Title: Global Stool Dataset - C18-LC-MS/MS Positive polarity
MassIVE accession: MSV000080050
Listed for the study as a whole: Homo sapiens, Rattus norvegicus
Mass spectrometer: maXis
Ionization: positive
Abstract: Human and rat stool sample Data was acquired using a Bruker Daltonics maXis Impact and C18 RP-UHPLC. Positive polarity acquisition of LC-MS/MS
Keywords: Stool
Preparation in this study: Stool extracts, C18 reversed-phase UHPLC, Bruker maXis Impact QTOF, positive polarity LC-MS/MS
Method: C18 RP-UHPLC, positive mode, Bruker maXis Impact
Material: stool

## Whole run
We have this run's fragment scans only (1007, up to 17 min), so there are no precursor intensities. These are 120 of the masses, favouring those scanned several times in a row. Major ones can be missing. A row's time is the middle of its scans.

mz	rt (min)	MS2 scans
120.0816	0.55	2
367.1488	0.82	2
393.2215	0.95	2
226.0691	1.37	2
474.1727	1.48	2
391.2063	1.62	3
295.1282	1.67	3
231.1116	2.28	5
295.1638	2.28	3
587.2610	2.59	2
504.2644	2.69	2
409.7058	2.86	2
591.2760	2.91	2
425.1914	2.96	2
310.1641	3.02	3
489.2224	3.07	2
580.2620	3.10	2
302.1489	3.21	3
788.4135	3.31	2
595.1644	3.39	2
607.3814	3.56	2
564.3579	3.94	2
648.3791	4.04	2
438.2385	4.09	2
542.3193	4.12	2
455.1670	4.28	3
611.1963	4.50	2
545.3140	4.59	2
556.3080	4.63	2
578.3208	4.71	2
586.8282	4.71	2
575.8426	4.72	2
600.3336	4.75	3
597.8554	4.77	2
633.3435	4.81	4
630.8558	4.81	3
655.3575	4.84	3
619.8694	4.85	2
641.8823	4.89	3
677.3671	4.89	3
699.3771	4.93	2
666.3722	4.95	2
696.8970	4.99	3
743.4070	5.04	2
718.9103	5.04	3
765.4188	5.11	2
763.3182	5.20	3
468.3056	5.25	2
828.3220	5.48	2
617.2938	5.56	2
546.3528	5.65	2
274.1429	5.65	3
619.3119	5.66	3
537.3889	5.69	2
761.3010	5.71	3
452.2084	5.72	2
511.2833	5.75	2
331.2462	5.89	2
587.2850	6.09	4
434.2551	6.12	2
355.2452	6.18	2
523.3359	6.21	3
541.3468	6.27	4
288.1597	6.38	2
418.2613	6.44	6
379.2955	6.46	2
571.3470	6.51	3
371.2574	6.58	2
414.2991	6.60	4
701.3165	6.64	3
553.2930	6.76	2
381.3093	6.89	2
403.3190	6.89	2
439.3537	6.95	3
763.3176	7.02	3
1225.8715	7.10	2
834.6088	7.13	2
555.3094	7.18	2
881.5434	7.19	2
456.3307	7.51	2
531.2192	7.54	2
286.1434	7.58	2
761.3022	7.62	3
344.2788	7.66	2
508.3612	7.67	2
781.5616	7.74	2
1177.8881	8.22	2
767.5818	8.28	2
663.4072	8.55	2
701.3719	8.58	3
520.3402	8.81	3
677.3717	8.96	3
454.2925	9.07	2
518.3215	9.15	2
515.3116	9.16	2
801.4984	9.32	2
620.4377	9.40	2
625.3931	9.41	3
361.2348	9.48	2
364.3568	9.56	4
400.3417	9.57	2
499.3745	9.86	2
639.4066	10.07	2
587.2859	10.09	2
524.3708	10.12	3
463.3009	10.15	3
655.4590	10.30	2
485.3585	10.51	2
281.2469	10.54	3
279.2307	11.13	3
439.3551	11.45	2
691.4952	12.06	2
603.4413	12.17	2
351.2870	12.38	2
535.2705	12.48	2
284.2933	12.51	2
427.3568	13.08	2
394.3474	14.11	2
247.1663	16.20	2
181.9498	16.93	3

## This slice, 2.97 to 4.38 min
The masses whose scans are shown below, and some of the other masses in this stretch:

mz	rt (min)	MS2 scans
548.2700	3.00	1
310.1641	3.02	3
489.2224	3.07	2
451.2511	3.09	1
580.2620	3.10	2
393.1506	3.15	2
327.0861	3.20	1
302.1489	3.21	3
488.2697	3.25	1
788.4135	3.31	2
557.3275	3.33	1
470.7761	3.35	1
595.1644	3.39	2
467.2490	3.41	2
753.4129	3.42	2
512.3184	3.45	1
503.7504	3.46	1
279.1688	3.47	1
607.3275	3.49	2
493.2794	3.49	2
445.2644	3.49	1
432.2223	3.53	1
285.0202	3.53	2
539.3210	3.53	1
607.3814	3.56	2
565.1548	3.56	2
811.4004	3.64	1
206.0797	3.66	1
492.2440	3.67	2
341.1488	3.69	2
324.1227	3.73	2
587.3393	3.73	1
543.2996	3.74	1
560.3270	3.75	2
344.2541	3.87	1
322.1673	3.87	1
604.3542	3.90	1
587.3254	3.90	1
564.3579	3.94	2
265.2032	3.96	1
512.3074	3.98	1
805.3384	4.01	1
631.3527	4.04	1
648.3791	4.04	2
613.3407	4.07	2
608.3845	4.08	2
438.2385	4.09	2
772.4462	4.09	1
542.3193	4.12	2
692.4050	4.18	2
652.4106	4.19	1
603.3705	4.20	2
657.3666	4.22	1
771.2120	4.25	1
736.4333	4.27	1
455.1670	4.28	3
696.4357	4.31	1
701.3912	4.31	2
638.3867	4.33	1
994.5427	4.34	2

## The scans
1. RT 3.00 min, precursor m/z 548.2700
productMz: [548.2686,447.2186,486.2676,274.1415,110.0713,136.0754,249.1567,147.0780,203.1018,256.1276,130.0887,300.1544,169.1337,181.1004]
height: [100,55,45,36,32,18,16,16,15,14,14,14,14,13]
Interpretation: By mass alone: 169.1337 C9H17N2O+, 136.0754 C8H10NO+. Possible markers: 136.0754 (tyrosine immonium).

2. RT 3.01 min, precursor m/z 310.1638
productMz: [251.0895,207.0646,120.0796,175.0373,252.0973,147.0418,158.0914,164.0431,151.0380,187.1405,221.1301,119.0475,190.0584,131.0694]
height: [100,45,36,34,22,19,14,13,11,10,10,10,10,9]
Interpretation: Composition C16H24NO5+; not identified further. (p = 0.99). Likely class: Cinnamic acids and derivatives.
Assigned peaks:
- m/z 120.0796 C8H10N+
- m/z 131.0694 C6H11O3+
- m/z 151.0380 C8H7O3+
- m/z 207.0646 C11H11O4+
- m/z 251.0895 C13H15O5+ (C3H9N lost)
- m/z 252.0973 C13H16O5+•

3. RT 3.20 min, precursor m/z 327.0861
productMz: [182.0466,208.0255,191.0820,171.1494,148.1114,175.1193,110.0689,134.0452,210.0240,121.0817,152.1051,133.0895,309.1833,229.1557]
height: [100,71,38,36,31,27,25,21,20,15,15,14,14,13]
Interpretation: Tentatively CSc1nc(NC(=O)NC(C(=O)O)C(C)O)c2[nH]cnc2n1 (C11H14N6O4S, [M+H]+). (p = 0.68).
Ranked candidates for C11H14N6O4S [M+H]+:
- CSc1nc(NC(=O)NC(C(=O)O)C(C)O)c2[nH]cnc2n1 (68%)
- not listed (32%)
Assigned peaks:
- m/z 152.1051 C7H12N4+•
- m/z 182.0466 C5H12NO4S+
- m/z 210.0240 C6H4N5O4+

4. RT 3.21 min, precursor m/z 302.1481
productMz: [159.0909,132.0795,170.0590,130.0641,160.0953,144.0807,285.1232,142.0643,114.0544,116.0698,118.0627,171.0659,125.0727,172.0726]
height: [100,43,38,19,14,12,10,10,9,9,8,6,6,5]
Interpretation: Composition C16H20N3O3+; not identified further. (p = 1.00). Likely class: Carboxylic acids and derivatives.
Assigned peaks:
- m/z 114.0544 C5H8NO2+
- m/z 116.0698 C5H10NO2+
- m/z 130.0641 C9H8N+
- m/z 132.0795 C9H10N+
- m/z 142.0643 C10H8N+
- m/z 144.0807 C10H10N+
- m/z 159.0909 C10H11N2+
- m/z 170.0590 C11H8NO+
- m/z 285.1232 C16H17N2O3+ (NH3 lost)

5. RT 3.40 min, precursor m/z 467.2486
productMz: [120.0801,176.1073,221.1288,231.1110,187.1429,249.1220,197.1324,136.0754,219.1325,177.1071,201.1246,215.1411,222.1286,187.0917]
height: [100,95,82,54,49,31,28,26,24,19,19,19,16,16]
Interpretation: Likely formula C22H34N4O7 ([M+H]+, ion C22H35N4O7+). (p = 0.94). Likely class: Polypeptides.
Ranked candidates for C22H34N4O7 [M+H]+:
- CC(C)CC(NC(=O)C(NC(=O)C(N)Cc1ccccc1)C(C)O)C(=O)NC(CO)C(=O)O (in silico) (16%)
- CCC(C)C(NC(=O)C(NC(=O)C(N)Cc1ccccc1)C(C)O)C(=O)NC(CO)C(=O)O (in silico) (7%)
- not listed (77%)
Assigned peaks:
- m/z 120.0801 C8H10N+
- m/z 136.0754 C8H10NO+
- m/z 176.1073 C11H14NO+
- m/z 187.1429 C9H19N2O2+
- m/z 197.1324 C15H17+
- m/z 201.1246 C12H15N3+•
- m/z 219.1325 C9H19N2O4+
- m/z 221.1288 C12H17N2O2+
- m/z 231.1110 C13H15N2O2+
- m/z 249.1220 C13H17N2O3+

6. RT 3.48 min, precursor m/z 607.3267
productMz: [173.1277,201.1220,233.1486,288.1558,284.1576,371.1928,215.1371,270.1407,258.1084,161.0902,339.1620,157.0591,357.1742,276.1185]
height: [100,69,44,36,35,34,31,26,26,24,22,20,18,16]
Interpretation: Likely formula C25H46N6O11 ([M+H]+, ion C25H47N6O11+). (p = 0.95). Likely class: Carboxylic acids and derivatives.
Assigned peaks:
- m/z 173.1277 C8H17N2O2+
- m/z 201.1220 C9H17N2O3+
- m/z 215.1371 C10H19N2O3+
- m/z 258.1084 C10H16N3O5+
- m/z 270.1407 C7H20N5O6+
- m/z 276.1185 C10H18N3O6+

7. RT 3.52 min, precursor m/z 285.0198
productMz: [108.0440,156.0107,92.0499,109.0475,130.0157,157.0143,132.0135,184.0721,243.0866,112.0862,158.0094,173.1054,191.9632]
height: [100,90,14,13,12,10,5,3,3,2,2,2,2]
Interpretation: Composition C10H10ClN4O2S+; not identified further. (p = 1.00). Likely class: Benzene and substituted derivatives.
Assigned peaks:
- m/z 92.0499 C6H6N+
- m/z 108.0440 C6H6NO+
- m/z 130.0157 C4H5ClN3+
- m/z 156.0107 C6H6NO2S+

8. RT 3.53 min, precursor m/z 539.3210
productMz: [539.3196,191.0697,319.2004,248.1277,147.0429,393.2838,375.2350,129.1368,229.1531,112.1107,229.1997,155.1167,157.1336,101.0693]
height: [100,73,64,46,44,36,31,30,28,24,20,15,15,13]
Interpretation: Likely formula C30H42N4O5 ([M+H]+, ion C30H43N4O5+). (p = 0.93).
Ranked candidates for C30H42N4O5 [M+H]+:
- COc1ccc(C=CC(=O)N2CCCCNCCCNC(c3ccc(O)cc3)CC(=O)NCCC2)cc1OC (in silico) (13%)
- not listed (87%)
Assigned peaks:
- m/z 112.1107 C7H14N+
- m/z 147.0429 C9H7O2+
- m/z 155.1167 C8H15N2O+
- m/z 157.1336 C8H17N2O+
- m/z 191.0697 C11H11O3+
- m/z 229.1531 C11H21N2O3+
- m/z 248.1277 C14H18NO3+
- m/z 319.2004 C18H27N2O3+
- m/z 375.2350 C20H31N4O3+
- m/z 393.2838 C21H37N4O3+
- m/z 539.3196 C30H43N4O5+ precursor

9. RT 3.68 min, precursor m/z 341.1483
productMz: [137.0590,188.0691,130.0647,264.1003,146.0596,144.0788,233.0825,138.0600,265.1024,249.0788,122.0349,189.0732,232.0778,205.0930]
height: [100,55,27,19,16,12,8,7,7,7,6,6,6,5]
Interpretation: [M+H]+ of C19H20N2O4; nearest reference COc1cc(CNC(Cc2c[nH]c3ccccc23)C(=O)O)ccc1O, or a close isomer.
Assigned peaks:
- m/z 130.0647 C9H8N+
- m/z 137.0590 C8H9O2+
- m/z 146.0596 C9H8NO+
- m/z 188.0691 C11H10NO2+
- m/z 264.1003 C17H14NO2+ (C2H7NO2 lost)

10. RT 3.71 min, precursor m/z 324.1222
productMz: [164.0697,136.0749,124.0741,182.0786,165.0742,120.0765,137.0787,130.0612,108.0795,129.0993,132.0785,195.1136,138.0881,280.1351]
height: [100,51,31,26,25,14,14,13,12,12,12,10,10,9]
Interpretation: Comes out with scan 9, and together they fit one molecule, C19H20N2O4, as [M+H]+ there and [M+H-NH3]+ here. The ion is then C19H18NO4+.
Assigned peaks:
- m/z 108.0795 C7H10N+
- m/z 136.0749 C8H10NO+
- m/z 164.0697 C9H10NO2+

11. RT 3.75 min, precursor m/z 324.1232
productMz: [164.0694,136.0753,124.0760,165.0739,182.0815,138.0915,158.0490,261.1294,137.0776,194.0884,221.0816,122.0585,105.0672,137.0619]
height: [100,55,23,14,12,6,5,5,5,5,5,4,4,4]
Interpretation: Elutes with scan 9, and the two masses fit one molecule, C19H20N2O4, as [M+H]+ there and [M+H-NH3]+ here. That would make the ion C19H18NO4+.
Assigned peaks:
- m/z 124.0760 C7H10NO+
- m/z 136.0753 C8H10NO+
- m/z 138.0915 C8H12NO+
- m/z 164.0694 C9H10NO2+
- m/z 182.0815 C9H12NO3+

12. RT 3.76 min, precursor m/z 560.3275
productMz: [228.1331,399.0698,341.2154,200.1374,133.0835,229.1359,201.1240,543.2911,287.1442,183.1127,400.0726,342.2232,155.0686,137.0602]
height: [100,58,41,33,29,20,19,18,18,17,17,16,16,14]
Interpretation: Ion formula probably C24H50NO13+. This scan alone may not settle the call. Much of the strong signal is not assigned to this ion.

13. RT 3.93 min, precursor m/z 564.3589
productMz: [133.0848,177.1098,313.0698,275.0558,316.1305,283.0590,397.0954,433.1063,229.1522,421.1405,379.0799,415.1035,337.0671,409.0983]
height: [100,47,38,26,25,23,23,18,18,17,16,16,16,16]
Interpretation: [M+NH4]+ of C24H50O13, probably dodecaethylene glycol, OCCOCCOCCOCCOCCOCCOCCOCCOCCOCCOCCOCCO. Much of the strong signal is not assigned to this ion.

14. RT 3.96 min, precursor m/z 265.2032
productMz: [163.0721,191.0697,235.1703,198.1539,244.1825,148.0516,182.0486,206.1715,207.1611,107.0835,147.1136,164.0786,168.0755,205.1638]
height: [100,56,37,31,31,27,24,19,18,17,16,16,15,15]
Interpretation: Not annotated.

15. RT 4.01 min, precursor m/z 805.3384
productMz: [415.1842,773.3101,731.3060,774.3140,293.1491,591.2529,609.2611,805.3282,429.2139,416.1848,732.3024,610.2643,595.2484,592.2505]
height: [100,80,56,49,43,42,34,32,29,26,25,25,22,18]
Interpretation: Losses from the precursor: CH4O to 773.3101.

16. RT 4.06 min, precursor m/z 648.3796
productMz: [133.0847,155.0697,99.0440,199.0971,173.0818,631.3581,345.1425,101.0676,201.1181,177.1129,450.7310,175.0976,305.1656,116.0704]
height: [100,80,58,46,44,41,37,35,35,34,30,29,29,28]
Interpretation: Ion formula probably C28H58NO15+. This scan alone may not settle the call. (p = 0.76).
Assigned peaks:
- m/z 99.0440 C5H7O2+
- m/z 133.0847 C6H13O3+
- m/z 155.0697 C8H11O3+
- m/z 173.0818 C11H11NO+•
- m/z 175.0976 C11H13NO+•
- m/z 199.0971 C13H13NO+•
- m/z 345.1425 C15H23NO8+•

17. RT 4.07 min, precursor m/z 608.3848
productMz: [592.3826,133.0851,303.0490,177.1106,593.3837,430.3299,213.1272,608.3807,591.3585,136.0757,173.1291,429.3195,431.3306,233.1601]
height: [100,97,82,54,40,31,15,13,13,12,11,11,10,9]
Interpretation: Ion formula probably C26H58NO14+.

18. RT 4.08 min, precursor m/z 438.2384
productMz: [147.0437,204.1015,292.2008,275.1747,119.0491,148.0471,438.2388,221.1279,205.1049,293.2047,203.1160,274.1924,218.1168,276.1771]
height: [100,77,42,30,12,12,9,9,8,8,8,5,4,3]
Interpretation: C25H31N3O4, seen as [M+H]+. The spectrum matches Dicoumaroyl Spermidine, O=C(C=Cc1ccc(O)cc1)NCCCCNCCCNC(=O)C=Cc1ccc(O)cc1 (MSI level 2). Compound class: Benzenoids / Benzene and substituted derivatives.
Assigned peaks:
- m/z 119.0491 C8H7O+ from *C=Cc1ccc(O)cc1
- m/z 147.0437 C9H7O2+ coumaroyl acylium
- m/z 203.1160 C12H15N2O+
- m/z 204.1015 C12H14NO2+ from *CCCNC(=O)C=Cc1ccc(O)cc1
- m/z 221.1279 C12H17N2O2+ from *NCCCNC(=O)C=Cc1ccc(O)cc1
- m/z 275.1747 C16H23N2O2+
- m/z 292.2008 C16H26N3O2+
- m/z 438.2388 C25H32N3O4+ precursor

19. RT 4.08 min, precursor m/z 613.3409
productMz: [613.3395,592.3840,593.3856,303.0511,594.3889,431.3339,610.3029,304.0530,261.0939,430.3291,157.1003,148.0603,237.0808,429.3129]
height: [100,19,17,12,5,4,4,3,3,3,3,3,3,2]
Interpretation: Ion formula probably C26H54NaO14+. This ion alone may not settle the call.

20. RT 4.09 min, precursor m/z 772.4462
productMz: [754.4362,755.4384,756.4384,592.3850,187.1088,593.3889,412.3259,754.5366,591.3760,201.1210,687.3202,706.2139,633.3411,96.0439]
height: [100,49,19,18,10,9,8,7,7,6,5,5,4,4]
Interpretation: Likely formula C39H65NO14 ([M+H]+, ion C39H66NO14+). (p = 0.71).
Assigned peaks:
- m/z 96.0439 C5H6NO+
- m/z 592.3850 C33H54NO8+
- m/z 593.3889 C30H57O11+
- m/z 754.4362 C39H64NO13+ (H2O lost)

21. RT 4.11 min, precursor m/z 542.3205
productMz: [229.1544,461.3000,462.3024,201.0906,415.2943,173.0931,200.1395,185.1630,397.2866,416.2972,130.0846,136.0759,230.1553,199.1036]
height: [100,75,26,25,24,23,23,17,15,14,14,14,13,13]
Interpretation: Likely formula C25H43N5O8 ([M+H]+, ion C25H44N5O8+). This scan alone may not settle the call. (p = 0.89).
Assigned peaks:
- m/z 136.0759 C8H10NO+
- m/z 173.0931 C10H11N3+•
- m/z 199.1036 C4H15N4O5+
- m/z 200.1395 C9H18N3O2+
- m/z 201.0906 C13H13O2+
- m/z 229.1544 C11H21N2O3+
- m/z 415.2943 C23H37N5O2+•
- m/z 416.2972 C22H42NO6+
- m/z 461.3000 C24H39N5O4+•

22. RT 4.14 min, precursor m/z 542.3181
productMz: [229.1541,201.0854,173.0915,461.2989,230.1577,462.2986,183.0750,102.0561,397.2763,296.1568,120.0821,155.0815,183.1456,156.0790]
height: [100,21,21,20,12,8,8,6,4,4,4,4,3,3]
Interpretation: Likely formula C25H43N5O8 ([M+H]+, ion C25H44N5O8+). (p = 0.93). Likely class: Polypeptides.
Assigned peaks:
- m/z 155.0815 C7H11N2O2+
- m/z 173.0915 C7H13N2O3+
- m/z 183.0750 C8H11N2O3+
- m/z 201.0854 C8H13N2O4+
- m/z 229.1541 C11H21N2O3+

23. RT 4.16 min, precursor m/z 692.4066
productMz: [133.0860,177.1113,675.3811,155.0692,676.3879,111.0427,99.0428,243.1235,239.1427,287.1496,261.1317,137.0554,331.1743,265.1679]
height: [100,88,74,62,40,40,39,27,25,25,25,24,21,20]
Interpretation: Ion formula probably C30H62NO16+. (p = 0.52).
Assigned peaks:
- m/z 99.0428 C5H7O2+
- m/z 111.0427 C6H7O2+
- m/z 133.0860 C6H13O3+
- m/z 155.0692 C8H11O3+
- m/z 177.1113 C8H17O4+
- m/z 239.1427 C17H19O+
- m/z 243.1235 C15H17NO2+•
- m/z 261.1317 C12H21O6+
- m/z 287.1496 C17H21NO3+•
- m/z 331.1743 C16H27O7+
- m/z 675.3811 C30H59O16+ (NH3 lost)

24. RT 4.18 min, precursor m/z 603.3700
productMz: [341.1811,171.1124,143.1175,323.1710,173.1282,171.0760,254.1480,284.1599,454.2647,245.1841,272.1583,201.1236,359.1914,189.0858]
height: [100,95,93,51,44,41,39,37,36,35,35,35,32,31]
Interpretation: Likely formula C27H50N6O9 ([M+H]+, ion C27H51N6O9+). (p = 0.98). Likely class: Carboxylic acids and derivatives.
Assigned peaks:
- m/z 143.1175 C7H15N2O+
- m/z 171.0760 C7H11N2O3+
- m/z 171.1124 C8H15N2O2+
- m/z 173.1282 C8H17N2O2+
- m/z 189.0858 C7H13N2O4+
- m/z 201.1236 C9H17N2O3+
- m/z 245.1841 C12H25N2O3+
- m/z 254.1480 C12H20N3O3+
- m/z 272.1583 C12H22N3O4+
- m/z 284.1599 C13H22N3O4+
- m/z 323.1710 C15H23N4O4+
- m/z 359.1914 C15H27N4O6+
- m/z 454.2647 C21H36N5O6+

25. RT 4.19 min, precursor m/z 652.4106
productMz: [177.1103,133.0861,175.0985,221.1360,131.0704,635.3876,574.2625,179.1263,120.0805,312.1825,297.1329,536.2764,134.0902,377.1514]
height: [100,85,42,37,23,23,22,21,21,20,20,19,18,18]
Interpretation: Composition C28H62NO15+; not identified further. (p = 0.95).
Assigned peaks:
- m/z 131.0704 C6H11O3+
- m/z 133.0861 C6H13O3+
- m/z 175.0985 C11H13NO+•
- m/z 177.1103 C8H17O4+
- m/z 179.1263 C8H19O4+
- m/z 221.1360 C10H21O5+
- m/z 297.1329 C15H21O6+

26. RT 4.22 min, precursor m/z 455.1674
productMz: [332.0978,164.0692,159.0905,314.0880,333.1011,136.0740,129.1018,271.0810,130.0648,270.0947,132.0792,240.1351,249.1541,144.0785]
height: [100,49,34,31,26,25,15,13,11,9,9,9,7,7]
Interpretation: By mass alone: 159.0905 C10H11N2+, 130.0648 C9H8N+. Possible markers: 159.0905 (tryptophan immonium).

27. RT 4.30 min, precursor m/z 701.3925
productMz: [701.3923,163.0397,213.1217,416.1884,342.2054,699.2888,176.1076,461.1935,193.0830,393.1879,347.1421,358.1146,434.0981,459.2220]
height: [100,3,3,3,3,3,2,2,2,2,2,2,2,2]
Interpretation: Ion formula probably C30H62NaO16+. This scan alone may not settle the call.

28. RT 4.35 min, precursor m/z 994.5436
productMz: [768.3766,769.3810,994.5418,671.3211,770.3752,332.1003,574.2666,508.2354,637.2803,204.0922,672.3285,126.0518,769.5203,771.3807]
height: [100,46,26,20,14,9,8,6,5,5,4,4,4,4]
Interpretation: Ion formula probably C46H76N9O15+. (p = 0.66)

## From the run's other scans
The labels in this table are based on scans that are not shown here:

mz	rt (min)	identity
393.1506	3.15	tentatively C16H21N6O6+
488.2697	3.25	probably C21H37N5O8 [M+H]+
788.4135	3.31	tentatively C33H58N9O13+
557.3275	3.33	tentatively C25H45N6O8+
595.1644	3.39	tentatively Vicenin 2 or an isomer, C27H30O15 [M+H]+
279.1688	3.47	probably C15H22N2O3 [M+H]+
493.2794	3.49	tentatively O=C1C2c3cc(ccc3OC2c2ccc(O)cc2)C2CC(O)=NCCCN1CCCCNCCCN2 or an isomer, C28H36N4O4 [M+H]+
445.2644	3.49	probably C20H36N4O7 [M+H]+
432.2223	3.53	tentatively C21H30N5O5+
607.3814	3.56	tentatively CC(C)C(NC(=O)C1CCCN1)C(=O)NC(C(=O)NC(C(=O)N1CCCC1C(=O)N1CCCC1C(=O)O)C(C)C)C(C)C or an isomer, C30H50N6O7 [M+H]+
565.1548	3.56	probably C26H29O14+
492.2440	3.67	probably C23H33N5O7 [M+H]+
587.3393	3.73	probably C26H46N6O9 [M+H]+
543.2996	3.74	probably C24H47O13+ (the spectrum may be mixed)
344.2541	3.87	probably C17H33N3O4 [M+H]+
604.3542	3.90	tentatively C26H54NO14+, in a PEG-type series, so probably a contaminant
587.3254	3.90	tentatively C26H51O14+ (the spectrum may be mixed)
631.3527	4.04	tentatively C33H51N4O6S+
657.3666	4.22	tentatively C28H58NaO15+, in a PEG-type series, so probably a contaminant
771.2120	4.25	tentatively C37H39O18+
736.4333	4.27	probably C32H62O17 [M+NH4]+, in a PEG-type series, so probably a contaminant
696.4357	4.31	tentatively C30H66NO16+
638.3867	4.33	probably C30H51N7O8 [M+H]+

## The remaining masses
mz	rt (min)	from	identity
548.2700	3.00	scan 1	no label
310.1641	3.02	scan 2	C16H24NO5+
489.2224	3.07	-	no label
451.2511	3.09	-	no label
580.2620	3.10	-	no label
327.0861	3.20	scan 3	tentatively CSc1nc(NC(=O)NC(C(=O)O)C(C)O)c2[nH]cnc2n1, C11H14N6O4S [M+H]+
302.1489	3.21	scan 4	C16H20N3O3+
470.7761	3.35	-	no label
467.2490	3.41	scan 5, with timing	probably C22H34N4O7 [M+H]+, though it may just be [M+Na]+ of the molecule that gives 445.2644 (C20H36N4O7)
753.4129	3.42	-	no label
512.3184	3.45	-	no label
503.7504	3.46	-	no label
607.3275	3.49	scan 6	probably C25H46N6O11 [M+H]+
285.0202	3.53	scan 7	C10H10ClN4O2S+
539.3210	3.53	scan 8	probably C30H42N4O5 [M+H]+
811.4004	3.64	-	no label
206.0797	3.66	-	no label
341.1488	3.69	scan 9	tentatively COc1cc(CNC(Cc2c[nH]c3ccccc23)C(=O)O)ccc1O or an isomer, C19H20N2O4 [M+H]+
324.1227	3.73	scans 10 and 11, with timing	probably [M+H-NH3]+ of the molecule that gives 341.1488 (tentatively COc1cc(CNC(Cc2c[nH]c3ccccc23)C(=O)O)ccc1O or an isomer)
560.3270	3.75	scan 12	tentatively C24H50NO13+ (the spectrum may be mixed), in a PEG-type series, so probably a contaminant
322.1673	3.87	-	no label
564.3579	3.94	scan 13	likely dodecaethylene glycol, C24H50O13 [M+NH4]+ (the spectrum may be mixed), usually a lab contaminant
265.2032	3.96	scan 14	no label
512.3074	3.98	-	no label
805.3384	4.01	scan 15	no label
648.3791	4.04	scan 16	tentatively C28H58NO15+, in a PEG-type series, so probably a contaminant
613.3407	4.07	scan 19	tentatively C26H54NaO14+, in a PEG-type series, so probably a contaminant
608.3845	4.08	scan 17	tentatively C26H58NO14+
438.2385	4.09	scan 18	putatively Dicoumaroyl Spermidine, C25H31N3O4 [M+H]+
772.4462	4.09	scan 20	probably C39H65NO14 [M+H]+
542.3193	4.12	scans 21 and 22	probably C25H43N5O8 [M+H]+
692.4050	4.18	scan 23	tentatively C30H62NO16+, in a PEG-type series, so probably a contaminant
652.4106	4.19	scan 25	C28H62NO15+
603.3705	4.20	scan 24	probably C27H50N6O9 [M+H]+
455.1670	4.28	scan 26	no label
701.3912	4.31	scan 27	tentatively C30H62NaO16+, in a PEG-type series, so probably a contaminant
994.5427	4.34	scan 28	tentatively C46H76N9O15+

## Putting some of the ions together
- At 3.69 min, 2 masses probably come from one molecule, tentatively COc1cc(CNC(Cc2c[nH]c3ccccc23)C(=O)O)ccc1O or an isomer (C19H20N2O4): 341.1488 [M+H]+ and 324.1227 [M+H-NH3]+.